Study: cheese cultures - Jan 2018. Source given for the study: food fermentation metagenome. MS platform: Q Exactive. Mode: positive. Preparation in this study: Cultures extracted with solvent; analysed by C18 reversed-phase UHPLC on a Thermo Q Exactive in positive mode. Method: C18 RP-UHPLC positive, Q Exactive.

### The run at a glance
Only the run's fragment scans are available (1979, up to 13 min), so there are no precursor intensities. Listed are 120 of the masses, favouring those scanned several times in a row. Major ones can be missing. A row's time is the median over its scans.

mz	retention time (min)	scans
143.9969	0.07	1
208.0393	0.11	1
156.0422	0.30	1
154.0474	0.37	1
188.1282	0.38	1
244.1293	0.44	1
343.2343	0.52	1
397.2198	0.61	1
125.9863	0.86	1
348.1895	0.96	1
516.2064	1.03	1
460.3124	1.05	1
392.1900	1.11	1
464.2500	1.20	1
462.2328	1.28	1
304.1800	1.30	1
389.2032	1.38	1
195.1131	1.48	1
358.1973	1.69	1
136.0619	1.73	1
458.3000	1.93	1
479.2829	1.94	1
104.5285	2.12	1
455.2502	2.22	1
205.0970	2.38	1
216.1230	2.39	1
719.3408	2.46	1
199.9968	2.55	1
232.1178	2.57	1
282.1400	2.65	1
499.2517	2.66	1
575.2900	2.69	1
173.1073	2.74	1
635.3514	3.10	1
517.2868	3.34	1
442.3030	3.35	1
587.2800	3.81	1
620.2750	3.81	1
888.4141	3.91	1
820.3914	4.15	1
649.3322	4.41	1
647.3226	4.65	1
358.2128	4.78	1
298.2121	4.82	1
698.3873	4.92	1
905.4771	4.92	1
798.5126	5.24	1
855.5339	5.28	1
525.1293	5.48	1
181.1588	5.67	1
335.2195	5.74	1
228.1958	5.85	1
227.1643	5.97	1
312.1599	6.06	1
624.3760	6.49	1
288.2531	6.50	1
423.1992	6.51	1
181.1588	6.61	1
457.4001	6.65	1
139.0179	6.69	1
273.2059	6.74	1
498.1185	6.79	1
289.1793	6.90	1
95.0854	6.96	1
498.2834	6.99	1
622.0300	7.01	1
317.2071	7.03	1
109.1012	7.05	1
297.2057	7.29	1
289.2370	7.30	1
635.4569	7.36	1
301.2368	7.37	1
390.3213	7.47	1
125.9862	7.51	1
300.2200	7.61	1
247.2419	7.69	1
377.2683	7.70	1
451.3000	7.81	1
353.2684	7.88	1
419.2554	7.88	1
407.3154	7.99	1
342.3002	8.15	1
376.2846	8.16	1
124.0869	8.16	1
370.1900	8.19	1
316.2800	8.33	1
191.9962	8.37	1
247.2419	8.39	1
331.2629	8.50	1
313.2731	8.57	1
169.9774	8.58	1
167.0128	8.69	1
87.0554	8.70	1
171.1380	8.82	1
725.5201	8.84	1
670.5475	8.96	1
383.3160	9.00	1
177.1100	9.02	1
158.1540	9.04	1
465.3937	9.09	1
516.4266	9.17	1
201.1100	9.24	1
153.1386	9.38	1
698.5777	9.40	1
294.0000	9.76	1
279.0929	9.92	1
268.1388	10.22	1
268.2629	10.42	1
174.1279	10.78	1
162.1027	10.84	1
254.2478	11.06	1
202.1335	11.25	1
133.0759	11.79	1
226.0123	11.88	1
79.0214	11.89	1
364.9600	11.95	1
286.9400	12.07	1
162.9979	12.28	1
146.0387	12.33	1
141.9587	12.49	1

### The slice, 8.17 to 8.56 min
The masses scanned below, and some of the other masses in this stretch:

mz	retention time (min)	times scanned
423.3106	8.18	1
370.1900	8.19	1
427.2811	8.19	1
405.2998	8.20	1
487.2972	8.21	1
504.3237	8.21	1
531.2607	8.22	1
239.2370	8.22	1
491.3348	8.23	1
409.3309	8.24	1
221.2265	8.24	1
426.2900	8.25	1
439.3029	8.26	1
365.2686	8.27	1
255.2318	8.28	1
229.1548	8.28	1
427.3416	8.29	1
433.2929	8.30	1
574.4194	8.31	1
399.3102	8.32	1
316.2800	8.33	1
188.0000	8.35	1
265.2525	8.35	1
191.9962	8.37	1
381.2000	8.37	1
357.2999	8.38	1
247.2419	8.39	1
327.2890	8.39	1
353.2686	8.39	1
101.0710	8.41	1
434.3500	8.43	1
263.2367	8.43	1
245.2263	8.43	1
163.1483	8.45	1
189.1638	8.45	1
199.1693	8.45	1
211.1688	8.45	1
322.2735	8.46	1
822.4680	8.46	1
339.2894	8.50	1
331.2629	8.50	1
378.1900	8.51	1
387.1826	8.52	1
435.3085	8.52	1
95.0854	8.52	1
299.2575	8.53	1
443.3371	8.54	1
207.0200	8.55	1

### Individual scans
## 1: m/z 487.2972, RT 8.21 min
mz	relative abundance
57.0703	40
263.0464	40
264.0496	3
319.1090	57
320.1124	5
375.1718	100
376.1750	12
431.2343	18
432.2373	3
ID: Tentatively CC(C)(C)c1cc2c(c(C(C)(C)C)c1)OP(=O)(O)Oc1c(cc(C(C)(C)C)cc1C(C)(C)C)C2 (C29H43O4P, [M+H]+). Likely class: Organic phosphoric acids and derivatives.
Fragment ions: 57.0703 C4H9+ | 263.0464 C13H12O4P+ | 319.1090 C17H20O4P+ | 375.1718 C21H28O4P+ | 431.2343 C25H36O4P+ loss of C4H8
Possible structures for C29H43O4P [M+H]+ (probability): CC(C)(C)c1cc2c(c(C(C)(C)C)c1)OP(=O)(O)Oc1c(cc(C(C)(C)C)cc1C(C)(C)C)C2, p=0.53 | CC(C)(C)c1ccc2c(C(C)(C)C)c1Cc1c(C(C)(C)C)ccc(c1C(C)(C)C)OP(=O)(O)O2, p=0.04 | COP1(=O)Oc2c(cc(C(C)(C)C)cc2C(C)(C)C)-c2cc(C(C)(C)C)cc(C(C)(C)C)c2O1, p=0.04 | CC(C)(C)c1cc2c(c(C(C)(C)C)c1)Cc1c(cc(C(C)(C)C)cc1C(C)(C)C)OP(=O)(O)O2, p=0.04 | none of these, p=0.35

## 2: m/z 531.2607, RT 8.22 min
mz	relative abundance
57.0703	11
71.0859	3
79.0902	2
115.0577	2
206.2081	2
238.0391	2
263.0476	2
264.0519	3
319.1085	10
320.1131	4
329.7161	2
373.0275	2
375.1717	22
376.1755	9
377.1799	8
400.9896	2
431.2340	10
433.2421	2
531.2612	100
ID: Comes out with scan 1, and together they fit one molecule, C29H43O4P, as [M+H]+ there and [M+2Na-H]+ here. From this scan alone: Small ions: 71.0859 C5H11+, 57.0703 C4H9+.

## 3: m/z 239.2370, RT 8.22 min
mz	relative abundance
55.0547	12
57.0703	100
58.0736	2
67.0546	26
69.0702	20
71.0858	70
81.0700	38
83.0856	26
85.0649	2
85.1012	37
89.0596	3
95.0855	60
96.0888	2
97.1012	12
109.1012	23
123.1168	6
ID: Ion formula C16H31O+; adduct and structure open. Likely class: Fatty Acyls.
Fragment ions: 55.0547 C4H7+ | 57.0703 C4H9+ | 67.0546 C5H7+ | 69.0702 C5H9+ | 71.0858 C5H11+ | 81.0700 C6H9+ | 83.0856 C6H11+ | 85.1012 C6H13+ | 95.0855 C7H11+ | 97.1012 C7H13+ | 109.1012 C8H13+ | 123.1168 C9H15+

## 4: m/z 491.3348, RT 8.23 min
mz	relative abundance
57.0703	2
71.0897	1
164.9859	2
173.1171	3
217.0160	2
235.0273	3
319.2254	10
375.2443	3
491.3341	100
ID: Small ions: 173.1171 C9H17O3+, 57.0703 C4H9+.

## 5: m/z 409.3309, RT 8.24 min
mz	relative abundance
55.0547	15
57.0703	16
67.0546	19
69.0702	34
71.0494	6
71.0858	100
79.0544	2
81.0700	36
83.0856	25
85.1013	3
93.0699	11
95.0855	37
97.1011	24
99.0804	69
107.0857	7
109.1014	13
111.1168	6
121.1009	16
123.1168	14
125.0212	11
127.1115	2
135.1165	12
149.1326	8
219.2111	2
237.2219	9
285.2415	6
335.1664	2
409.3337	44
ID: Ion formula C25H45O4+; adduct and structure open. Likely class: Glycerolipids.
Fragment ions: 55.0547 C4H7+ | 57.0703 C4H9+ | 67.0546 C5H7+ | 69.0702 C5H9+ | 71.0494 C4H7O+ | 71.0858 C5H11+ | 81.0700 C6H9+ | 83.0856 C6H11+ | 93.0699 C7H9+ | 95.0855 C7H11+ | 97.1011 C7H13+ | 99.0804 C6H11O+ | 107.0857 C8H11+ | 109.1014 C8H13+ | 111.1168 C8H15+ | 121.1009 C9H13+ | 123.1168 C9H15+ | 135.1165 C10H15+ | 149.1326 C11H17+ | 237.2219 C16H29O+ | 285.2415 C17H33O3+ | 409.3337 C25H45O4+ precursor

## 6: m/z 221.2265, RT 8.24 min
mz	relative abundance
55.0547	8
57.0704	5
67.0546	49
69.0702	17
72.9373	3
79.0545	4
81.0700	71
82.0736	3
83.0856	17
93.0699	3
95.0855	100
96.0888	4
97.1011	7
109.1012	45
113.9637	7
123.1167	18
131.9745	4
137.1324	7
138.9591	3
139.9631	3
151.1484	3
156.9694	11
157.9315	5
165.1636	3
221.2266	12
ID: Ion formula C16H29+; adduct and structure open.
Fragment ions: 55.0547 C4H7+ | 57.0704 C4H9+ | 67.0546 C5H7+ | 69.0702 C5H9+ | 81.0700 C6H9+ | 83.0856 C6H11+ | 95.0855 C7H11+ | 97.1011 C7H13+ | 109.1012 C8H13+ | 123.1167 C9H15+ loss of C7H14 | 137.1324 C10H17+ loss of C6H12 | 221.2266 C16H29+ precursor

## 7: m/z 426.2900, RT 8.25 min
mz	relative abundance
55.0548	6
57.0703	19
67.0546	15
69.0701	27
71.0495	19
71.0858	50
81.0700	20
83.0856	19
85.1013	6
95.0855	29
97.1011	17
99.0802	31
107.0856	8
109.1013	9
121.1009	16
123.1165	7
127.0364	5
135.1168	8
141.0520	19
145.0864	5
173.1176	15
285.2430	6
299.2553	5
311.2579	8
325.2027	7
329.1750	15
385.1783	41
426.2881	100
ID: Small ions: 173.1176 C9H17O3+, 145.0864 C7H13O3+, 135.1168 C10H15+, 123.1165 C9H15+, 121.1009 C9H13+, 109.1013 C8H13+, 107.0856 C8H11+, 99.0802 C6H11O+, 97.1011 C7H13+, 95.0855 C7H11+, 85.1013 C6H13+, 83.0856 C6H11+, 81.0700 C6H9+, 71.0858 C5H11+, 71.0495 C4H7O+, 69.0701 C5H9+, 67.0546 C5H7+, 57.0703 C4H9+, 55.0548 C4H7+.

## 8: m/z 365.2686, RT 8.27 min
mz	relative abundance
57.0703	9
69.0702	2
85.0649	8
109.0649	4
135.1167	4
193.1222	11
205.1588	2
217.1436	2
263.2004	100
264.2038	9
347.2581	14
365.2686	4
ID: Ion formula C22H37O4+; adduct and structure open.
Fragment ions: 57.0703 C4H9+ | 85.0649 C5H9O+ | 109.0649 C7H9O+ | 135.1167 C10H15+ | 193.1222 C12H17O2+ | 263.2004 C17H27O2+ | 347.2581 C22H35O3+ loss of H2O | 365.2686 C22H37O4+ precursor

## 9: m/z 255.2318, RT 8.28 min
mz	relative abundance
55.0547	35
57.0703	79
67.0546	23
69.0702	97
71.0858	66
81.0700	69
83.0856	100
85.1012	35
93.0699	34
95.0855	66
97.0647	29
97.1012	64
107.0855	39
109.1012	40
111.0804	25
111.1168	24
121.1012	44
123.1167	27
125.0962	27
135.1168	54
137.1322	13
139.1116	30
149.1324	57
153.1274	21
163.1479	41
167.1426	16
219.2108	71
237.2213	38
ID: Ion formula C16H31O2+; adduct and structure open. Likely class: Fatty Acyls.
Fragment ions: 55.0547 C4H7+ | 57.0703 C4H9+ | 67.0546 C5H7+ | 69.0702 C5H9+ | 71.0858 C5H11+ | 81.0700 C6H9+ | 83.0856 C6H11+ | 85.1012 C6H13+ | 93.0699 C7H9+ | 95.0855 C7H11+ | 97.0647 C6H9O+ | 97.1012 C7H13+ | 107.0855 C8H11+ | 109.1012 C8H13+ | 111.0804 C7H11O+ | 111.1168 C8H15+ | 121.1012 C9H13+ | 123.1167 C9H15+ | 125.0962 C8H13O+ | 135.1168 C10H15+ | 137.1322 C10H17+ | 139.1116 C9H15O+ | 153.1274 C10H17O+ | 167.1426 C11H19O+ loss of C5H12O | 219.2108 C16H27+ loss of 2 H2O | 237.2213 C16H29O+ loss of H2O

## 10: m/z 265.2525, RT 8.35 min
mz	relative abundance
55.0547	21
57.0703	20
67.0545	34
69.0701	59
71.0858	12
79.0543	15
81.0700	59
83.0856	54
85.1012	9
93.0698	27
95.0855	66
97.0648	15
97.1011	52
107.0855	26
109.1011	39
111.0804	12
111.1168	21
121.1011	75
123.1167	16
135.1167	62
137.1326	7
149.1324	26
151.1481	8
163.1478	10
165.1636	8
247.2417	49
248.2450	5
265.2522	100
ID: Ion formula C18H33O+; adduct and structure open. Likely class: Fatty Acyls.
Fragment ions: 55.0547 C4H7+ | 57.0703 C4H9+ | 67.0545 C5H7+ | 69.0701 C5H9+ | 71.0858 C5H11+ | 79.0543 C6H7+ | 81.0700 C6H9+ | 83.0856 C6H11+ | 85.1012 C6H13+ | 93.0698 C7H9+ | 95.0855 C7H11+ | 97.0648 C6H9O+ | 97.1011 C7H13+ | 107.0855 C8H11+ | 109.1011 C8H13+ | 111.0804 C7H11O+ | 111.1168 C8H15+ | 121.1011 C9H13+ | 123.1167 C9H15+ | 135.1167 C10H15+ | 137.1326 C10H17+ | 149.1324 C11H17+ | 151.1481 C11H19+ | 163.1478 C12H19+ | 165.1636 C12H21+ | 247.2417 C18H31+ loss of H2O | 265.2522 C18H33O+ precursor

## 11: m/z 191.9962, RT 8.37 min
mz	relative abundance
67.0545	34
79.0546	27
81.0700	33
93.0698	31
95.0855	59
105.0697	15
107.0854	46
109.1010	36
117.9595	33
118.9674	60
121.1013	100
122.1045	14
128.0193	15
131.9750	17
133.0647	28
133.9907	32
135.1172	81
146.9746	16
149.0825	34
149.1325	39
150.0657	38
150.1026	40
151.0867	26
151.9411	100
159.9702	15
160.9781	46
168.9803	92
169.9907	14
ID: Mass differences fit CH4O to 159.9702, CH3NO to 146.9746, C2H4O2 to 131.9750.

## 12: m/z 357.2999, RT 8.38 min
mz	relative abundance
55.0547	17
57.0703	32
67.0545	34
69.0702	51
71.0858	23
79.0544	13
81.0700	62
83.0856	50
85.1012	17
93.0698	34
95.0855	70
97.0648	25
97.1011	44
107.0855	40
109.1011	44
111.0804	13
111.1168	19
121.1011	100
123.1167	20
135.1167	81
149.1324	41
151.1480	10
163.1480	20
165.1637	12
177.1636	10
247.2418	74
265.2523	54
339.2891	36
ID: Lipid MG 18:1 (C21H40O4, [M+H]+); chains and positions are not fixed.
Fragment ions: 55.0547 C4H7+ | 57.0703 C4H9+ | 67.0545 C5H7+ | 69.0702 C5H9+ | 71.0858 C5H11+ | 79.0544 C6H7+ | 81.0700 C6H9+ | 83.0856 C6H11+ | 85.1012 C6H13+ | 93.0698 C7H9+ | 95.0855 C7H11+ | 97.0648 C6H9O+ | 97.1011 C7H13+ | 107.0855 C8H11+ | 109.1011 C8H13+ | 111.0804 C7H11O+ | 111.1168 C8H15+ | 121.1011 C9H13+ | 123.1167 C9H15+ | 135.1167 C10H15+ | 149.1324 C11H17+ | 151.1480 C11H19+ | 163.1480 C12H19+ | 165.1637 C12H21+ | 177.1636 C13H21+ | 247.2418 C18H31+ | 265.2523 C18H33O+ loss of C3H8O3 | 339.2891 C21H39O3+ loss of H2O

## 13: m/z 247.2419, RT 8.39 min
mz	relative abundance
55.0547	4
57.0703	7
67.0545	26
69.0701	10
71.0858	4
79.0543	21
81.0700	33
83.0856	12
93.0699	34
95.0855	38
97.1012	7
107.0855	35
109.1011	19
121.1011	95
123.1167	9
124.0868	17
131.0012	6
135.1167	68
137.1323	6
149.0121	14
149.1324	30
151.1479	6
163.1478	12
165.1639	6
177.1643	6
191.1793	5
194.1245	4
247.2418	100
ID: Ion formula C18H31+; adduct and structure open.
Fragment ions: 55.0547 C4H7+ | 57.0703 C4H9+ | 67.0545 C5H7+ | 69.0701 C5H9+ | 71.0858 C5H11+ | 79.0543 C6H7+ | 81.0700 C6H9+ | 83.0856 C6H11+ | 93.0699 C7H9+ | 95.0855 C7H11+ | 97.1012 C7H13+ | 107.0855 C8H11+ | 109.1011 C8H13+ | 121.1011 C9H13+ | 123.1167 C9H15+ | 135.1167 C10H15+ | 137.1323 C10H17+ | 149.1324 C11H17+ loss of C7H14 | 151.1479 C11H19+ loss of C7H12 | 163.1478 C12H19+ loss of C6H12 | 165.1639 C12H21+ loss of C6H10 | 177.1643 C13H21+ loss of C5H10 | 191.1793 C14H23+ loss of C4H8 | 247.2418 C18H31+ precursor

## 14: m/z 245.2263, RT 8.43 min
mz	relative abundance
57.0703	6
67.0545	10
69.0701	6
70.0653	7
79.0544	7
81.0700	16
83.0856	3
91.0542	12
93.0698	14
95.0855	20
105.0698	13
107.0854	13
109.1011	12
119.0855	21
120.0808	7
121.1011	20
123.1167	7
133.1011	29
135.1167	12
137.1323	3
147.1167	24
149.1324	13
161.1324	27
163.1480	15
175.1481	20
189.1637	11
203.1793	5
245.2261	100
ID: Level 4: C18H29+.
Fragment ions: 57.0703 C4H9+ | 67.0545 C5H7+ | 69.0701 C5H9+ | 79.0544 C6H7+ | 81.0700 C6H9+ | 83.0856 C6H11+ | 91.0542 C7H7+ | 93.0698 C7H9+ | 95.0855 C7H11+ | 105.0698 C8H9+ | 107.0854 C8H11+ | 109.1011 C8H13+ | 119.0855 C9H11+ | 121.1011 C9H13+ | 123.1167 C9H15+ | 133.1011 C10H13+ | 135.1167 C10H15+ | 137.1323 C10H17+ | 147.1167 C11H15+ loss of C7H14 | 149.1324 C11H17+ loss of C7H12 | 161.1324 C12H17+ loss of C6H12 | 163.1480 C12H19+ loss of C6H10 | 175.1481 C13H19+ loss of C5H10 | 189.1637 C14H21+ loss of C4H8 | 203.1793 C15H23+ loss of C3H6 | 245.2261 C18H29+ precursor

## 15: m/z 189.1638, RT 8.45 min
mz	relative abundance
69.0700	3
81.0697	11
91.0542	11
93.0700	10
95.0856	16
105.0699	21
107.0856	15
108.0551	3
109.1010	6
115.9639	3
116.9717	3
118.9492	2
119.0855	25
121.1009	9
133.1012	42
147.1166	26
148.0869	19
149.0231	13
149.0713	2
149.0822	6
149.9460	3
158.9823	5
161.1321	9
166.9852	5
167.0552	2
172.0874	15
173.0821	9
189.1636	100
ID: Ion formula C14H21+; adduct and structure open.
Fragment ions: 69.0700 C5H9+ | 81.0697 C6H9+ | 91.0542 C7H7+ loss of C7H14 | 93.0700 C7H9+ loss of C7H12 | 95.0856 C7H11+ loss of C7H10 | 105.0699 C8H9+ loss of C6H12 | 107.0856 C8H11+ loss of C6H10 | 109.1010 C8H13+ loss of C6H8 | 119.0855 C9H11+ loss of C5H10 | 121.1009 C9H13+ loss of C5H8 | 133.1012 C10H13+ loss of C4H8 | 147.1166 C11H15+ loss of C3H6 | 161.1321 C12H17+ loss of C2H4 | 189.1636 C14H21+ precursor
Possible structures for C14H22O [M+H-H2O]+ (probability): C=C(C)C1CCC2(C)CCC(O)C=C2C1, p=0.07 | CC1(O)CCC2C=CCC3C(C21)C3(C)C (in silico), p=0.03 | CC1=CC2(C=CC(C)O2)C(C(C)C)CC1, p=0.03 | none of these, p=0.87

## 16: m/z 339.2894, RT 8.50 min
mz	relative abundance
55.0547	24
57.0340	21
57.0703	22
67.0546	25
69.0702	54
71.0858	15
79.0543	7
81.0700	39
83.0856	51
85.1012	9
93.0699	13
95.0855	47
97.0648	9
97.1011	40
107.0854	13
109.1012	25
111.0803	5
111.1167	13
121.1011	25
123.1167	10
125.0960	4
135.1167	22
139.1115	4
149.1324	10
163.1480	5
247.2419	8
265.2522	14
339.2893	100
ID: Likely formula C21H40O4 ([M+H-H2O]+, ion C21H39O3+). Likely class: Glycerolipids.
Fragment ions: 55.0547 C4H7+ | 57.0340 C3H5O+ | 57.0703 C4H9+ | 67.0546 C5H7+ | 69.0702 C5H9+ | 71.0858 C5H11+ | 79.0543 C6H7+ | 81.0700 C6H9+ | 83.0856 C6H11+ | 85.1012 C6H13+ | 93.0699 C7H9+ | 95.0855 C7H11+ | 97.0648 C6H9O+ | 97.1011 C7H13+ | 107.0854 C8H11+ | 109.1012 C8H13+ | 111.0803 C7H11O+ | 111.1167 C8H15+ | 121.1011 C9H13+ | 123.1167 C9H15+ | 125.0960 C8H13O+ | 135.1167 C10H15+ | 139.1115 C9H15O+ | 149.1324 C11H17+ | 163.1480 C12H19+ | 247.2419 C18H31+ loss of C3H8O3 | 265.2522 C18H33O+ loss of C3H6O2 | 339.2893 C21H39O3+ precursor

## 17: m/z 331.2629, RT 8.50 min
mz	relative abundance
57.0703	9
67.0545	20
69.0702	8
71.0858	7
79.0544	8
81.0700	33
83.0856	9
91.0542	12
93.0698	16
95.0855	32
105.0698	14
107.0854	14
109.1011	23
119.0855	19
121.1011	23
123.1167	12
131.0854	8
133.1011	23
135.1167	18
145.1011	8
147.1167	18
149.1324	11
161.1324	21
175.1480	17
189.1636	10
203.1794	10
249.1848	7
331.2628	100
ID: Tentatively the lipid FA 22:4;O (C22H36O3, [M+H-H2O]+).
Fragment ions: 57.0703 C4H9+ | 67.0545 C5H7+ | 69.0702 C5H9+ | 71.0858 C5H11+ | 79.0544 C6H7+ | 81.0700 C6H9+ | 83.0856 C6H11+ | 91.0542 C7H7+ | 93.0698 C7H9+ | 95.0855 C7H11+ | 105.0698 C8H9+ | 107.0854 C8H11+ | 109.1011 C8H13+ | 119.0855 C9H11+ | 121.1011 C9H13+ | 123.1167 C9H15+ | 131.0854 C10H11+ | 133.1011 C10H13+ | 135.1167 C10H15+ | 145.1011 C11H13+ | 147.1167 C11H15+ | 149.1324 C11H17+ | 161.1324 C12H17+ | 175.1480 C13H19+ | 189.1636 C14H21+ | 203.1794 C15H23+ | 249.1848 C16H25O2+ loss of C6H10 | 331.2628 C22H35O2+ precursor

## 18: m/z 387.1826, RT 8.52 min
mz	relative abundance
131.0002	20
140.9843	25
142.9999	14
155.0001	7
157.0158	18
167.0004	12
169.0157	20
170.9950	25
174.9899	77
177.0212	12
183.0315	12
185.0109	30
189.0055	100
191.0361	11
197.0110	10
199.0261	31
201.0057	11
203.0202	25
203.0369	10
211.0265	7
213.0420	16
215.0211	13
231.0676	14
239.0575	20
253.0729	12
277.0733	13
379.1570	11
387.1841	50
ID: Likely metal adduct ion.

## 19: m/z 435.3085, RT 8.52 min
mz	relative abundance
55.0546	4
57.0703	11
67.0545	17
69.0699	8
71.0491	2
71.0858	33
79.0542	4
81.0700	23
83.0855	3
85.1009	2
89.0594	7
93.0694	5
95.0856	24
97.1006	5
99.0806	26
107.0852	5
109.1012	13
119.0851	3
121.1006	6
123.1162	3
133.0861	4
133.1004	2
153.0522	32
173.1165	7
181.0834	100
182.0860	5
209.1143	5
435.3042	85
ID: Small ions: 121.1006 C9H13+, 109.1012 C8H13+, 107.0852 C8H11+, 99.0806 C6H11O+, 95.0856 C7H11+, 89.0594 C4H9O2+, 81.0700 C6H9+, 71.0858 C5H11+, 69.0699 C5H9+, 67.0545 C5H7+, 57.0703 C4H9+. Formula candidates: C24H44NaO5+, score 0.13.

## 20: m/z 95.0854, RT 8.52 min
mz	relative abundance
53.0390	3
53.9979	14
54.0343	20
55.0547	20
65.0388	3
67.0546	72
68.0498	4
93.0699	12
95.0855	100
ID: Ion formula C7H11+; adduct and structure open. This scan alone may not settle the call.
Fragment ions: 53.0390 C4H5+ loss of C3H6 | 55.0547 C4H7+ loss of C3H4 | 67.0546 C5H7+ loss of C2H4 | 95.0855 C7H11+ precursor
Possible structures for C7H12O [M+H-H2O]+ (probability): 2E,4Z-Heptadien-1-ol, CCC=CC=CCO, p=0.12 | none of these, p=0.88

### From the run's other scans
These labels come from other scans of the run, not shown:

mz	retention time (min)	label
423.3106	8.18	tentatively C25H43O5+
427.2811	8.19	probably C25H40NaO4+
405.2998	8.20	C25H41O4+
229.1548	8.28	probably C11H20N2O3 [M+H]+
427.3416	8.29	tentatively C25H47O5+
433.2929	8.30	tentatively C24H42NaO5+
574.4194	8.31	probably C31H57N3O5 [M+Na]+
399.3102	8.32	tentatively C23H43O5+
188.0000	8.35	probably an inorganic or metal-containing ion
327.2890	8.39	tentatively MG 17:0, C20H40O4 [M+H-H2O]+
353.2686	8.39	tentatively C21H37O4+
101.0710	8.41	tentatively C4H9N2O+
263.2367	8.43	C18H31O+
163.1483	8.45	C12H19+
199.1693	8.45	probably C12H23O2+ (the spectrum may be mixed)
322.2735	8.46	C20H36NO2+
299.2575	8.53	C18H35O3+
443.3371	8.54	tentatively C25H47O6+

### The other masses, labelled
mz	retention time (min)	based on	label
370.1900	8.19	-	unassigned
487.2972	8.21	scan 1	tentatively CC(C)(C)c1cc2c(c(C(C)(C)C)c1)OP(=O)(O)Oc1c(cc(C(C)(C)C)cc1C(C)(C)C)C2, C29H43O4P [M+H]+, usually a lab contaminant
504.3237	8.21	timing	probably [M+NH4]+ of the molecule that gives 487.2972 (C29H43O4P), usually a lab contaminant
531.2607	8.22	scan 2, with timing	probably [M+2Na-H]+ of the molecule that gives 487.2972 (C29H43O4P), usually a lab contaminant
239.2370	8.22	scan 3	C16H31O+
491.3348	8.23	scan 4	unassigned
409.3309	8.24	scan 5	C25H45O4+
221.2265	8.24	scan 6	C16H29+
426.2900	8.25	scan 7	unassigned
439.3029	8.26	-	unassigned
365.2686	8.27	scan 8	C22H37O4+
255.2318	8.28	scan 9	C16H31O2+
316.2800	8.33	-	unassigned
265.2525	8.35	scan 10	C18H33O+
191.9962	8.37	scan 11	unassigned
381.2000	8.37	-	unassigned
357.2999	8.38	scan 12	MG 18:1, C21H40O4 [M+H]+
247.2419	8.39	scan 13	C18H31+
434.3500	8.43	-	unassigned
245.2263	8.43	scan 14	C18H29+
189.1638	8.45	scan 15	C14H21+
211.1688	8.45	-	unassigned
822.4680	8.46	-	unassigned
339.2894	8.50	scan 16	probably C21H40O4 [M+H-H2O]+
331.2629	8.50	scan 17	tentatively FA 22:4;O, C22H36O3 [M+H-H2O]+
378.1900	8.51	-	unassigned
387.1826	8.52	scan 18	probably a metal adduct ion
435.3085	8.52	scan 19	unassigned
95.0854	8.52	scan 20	probably C7H11+
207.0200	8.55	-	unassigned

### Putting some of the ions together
- At 8.21 min, 3 masses probably come from one molecule, tentatively CC(C)(C)c1cc2c(c(C(C)(C)C)c1)OP(=O)(O)Oc1c(cc(C(C)(C)C)cc1C(C)(C)C)C2 (C29H43O4P), usually a lab contaminant: 487.2972 [M+H]+, 504.3237 [M+NH4]+ and 531.2607 [M+2Na-H]+.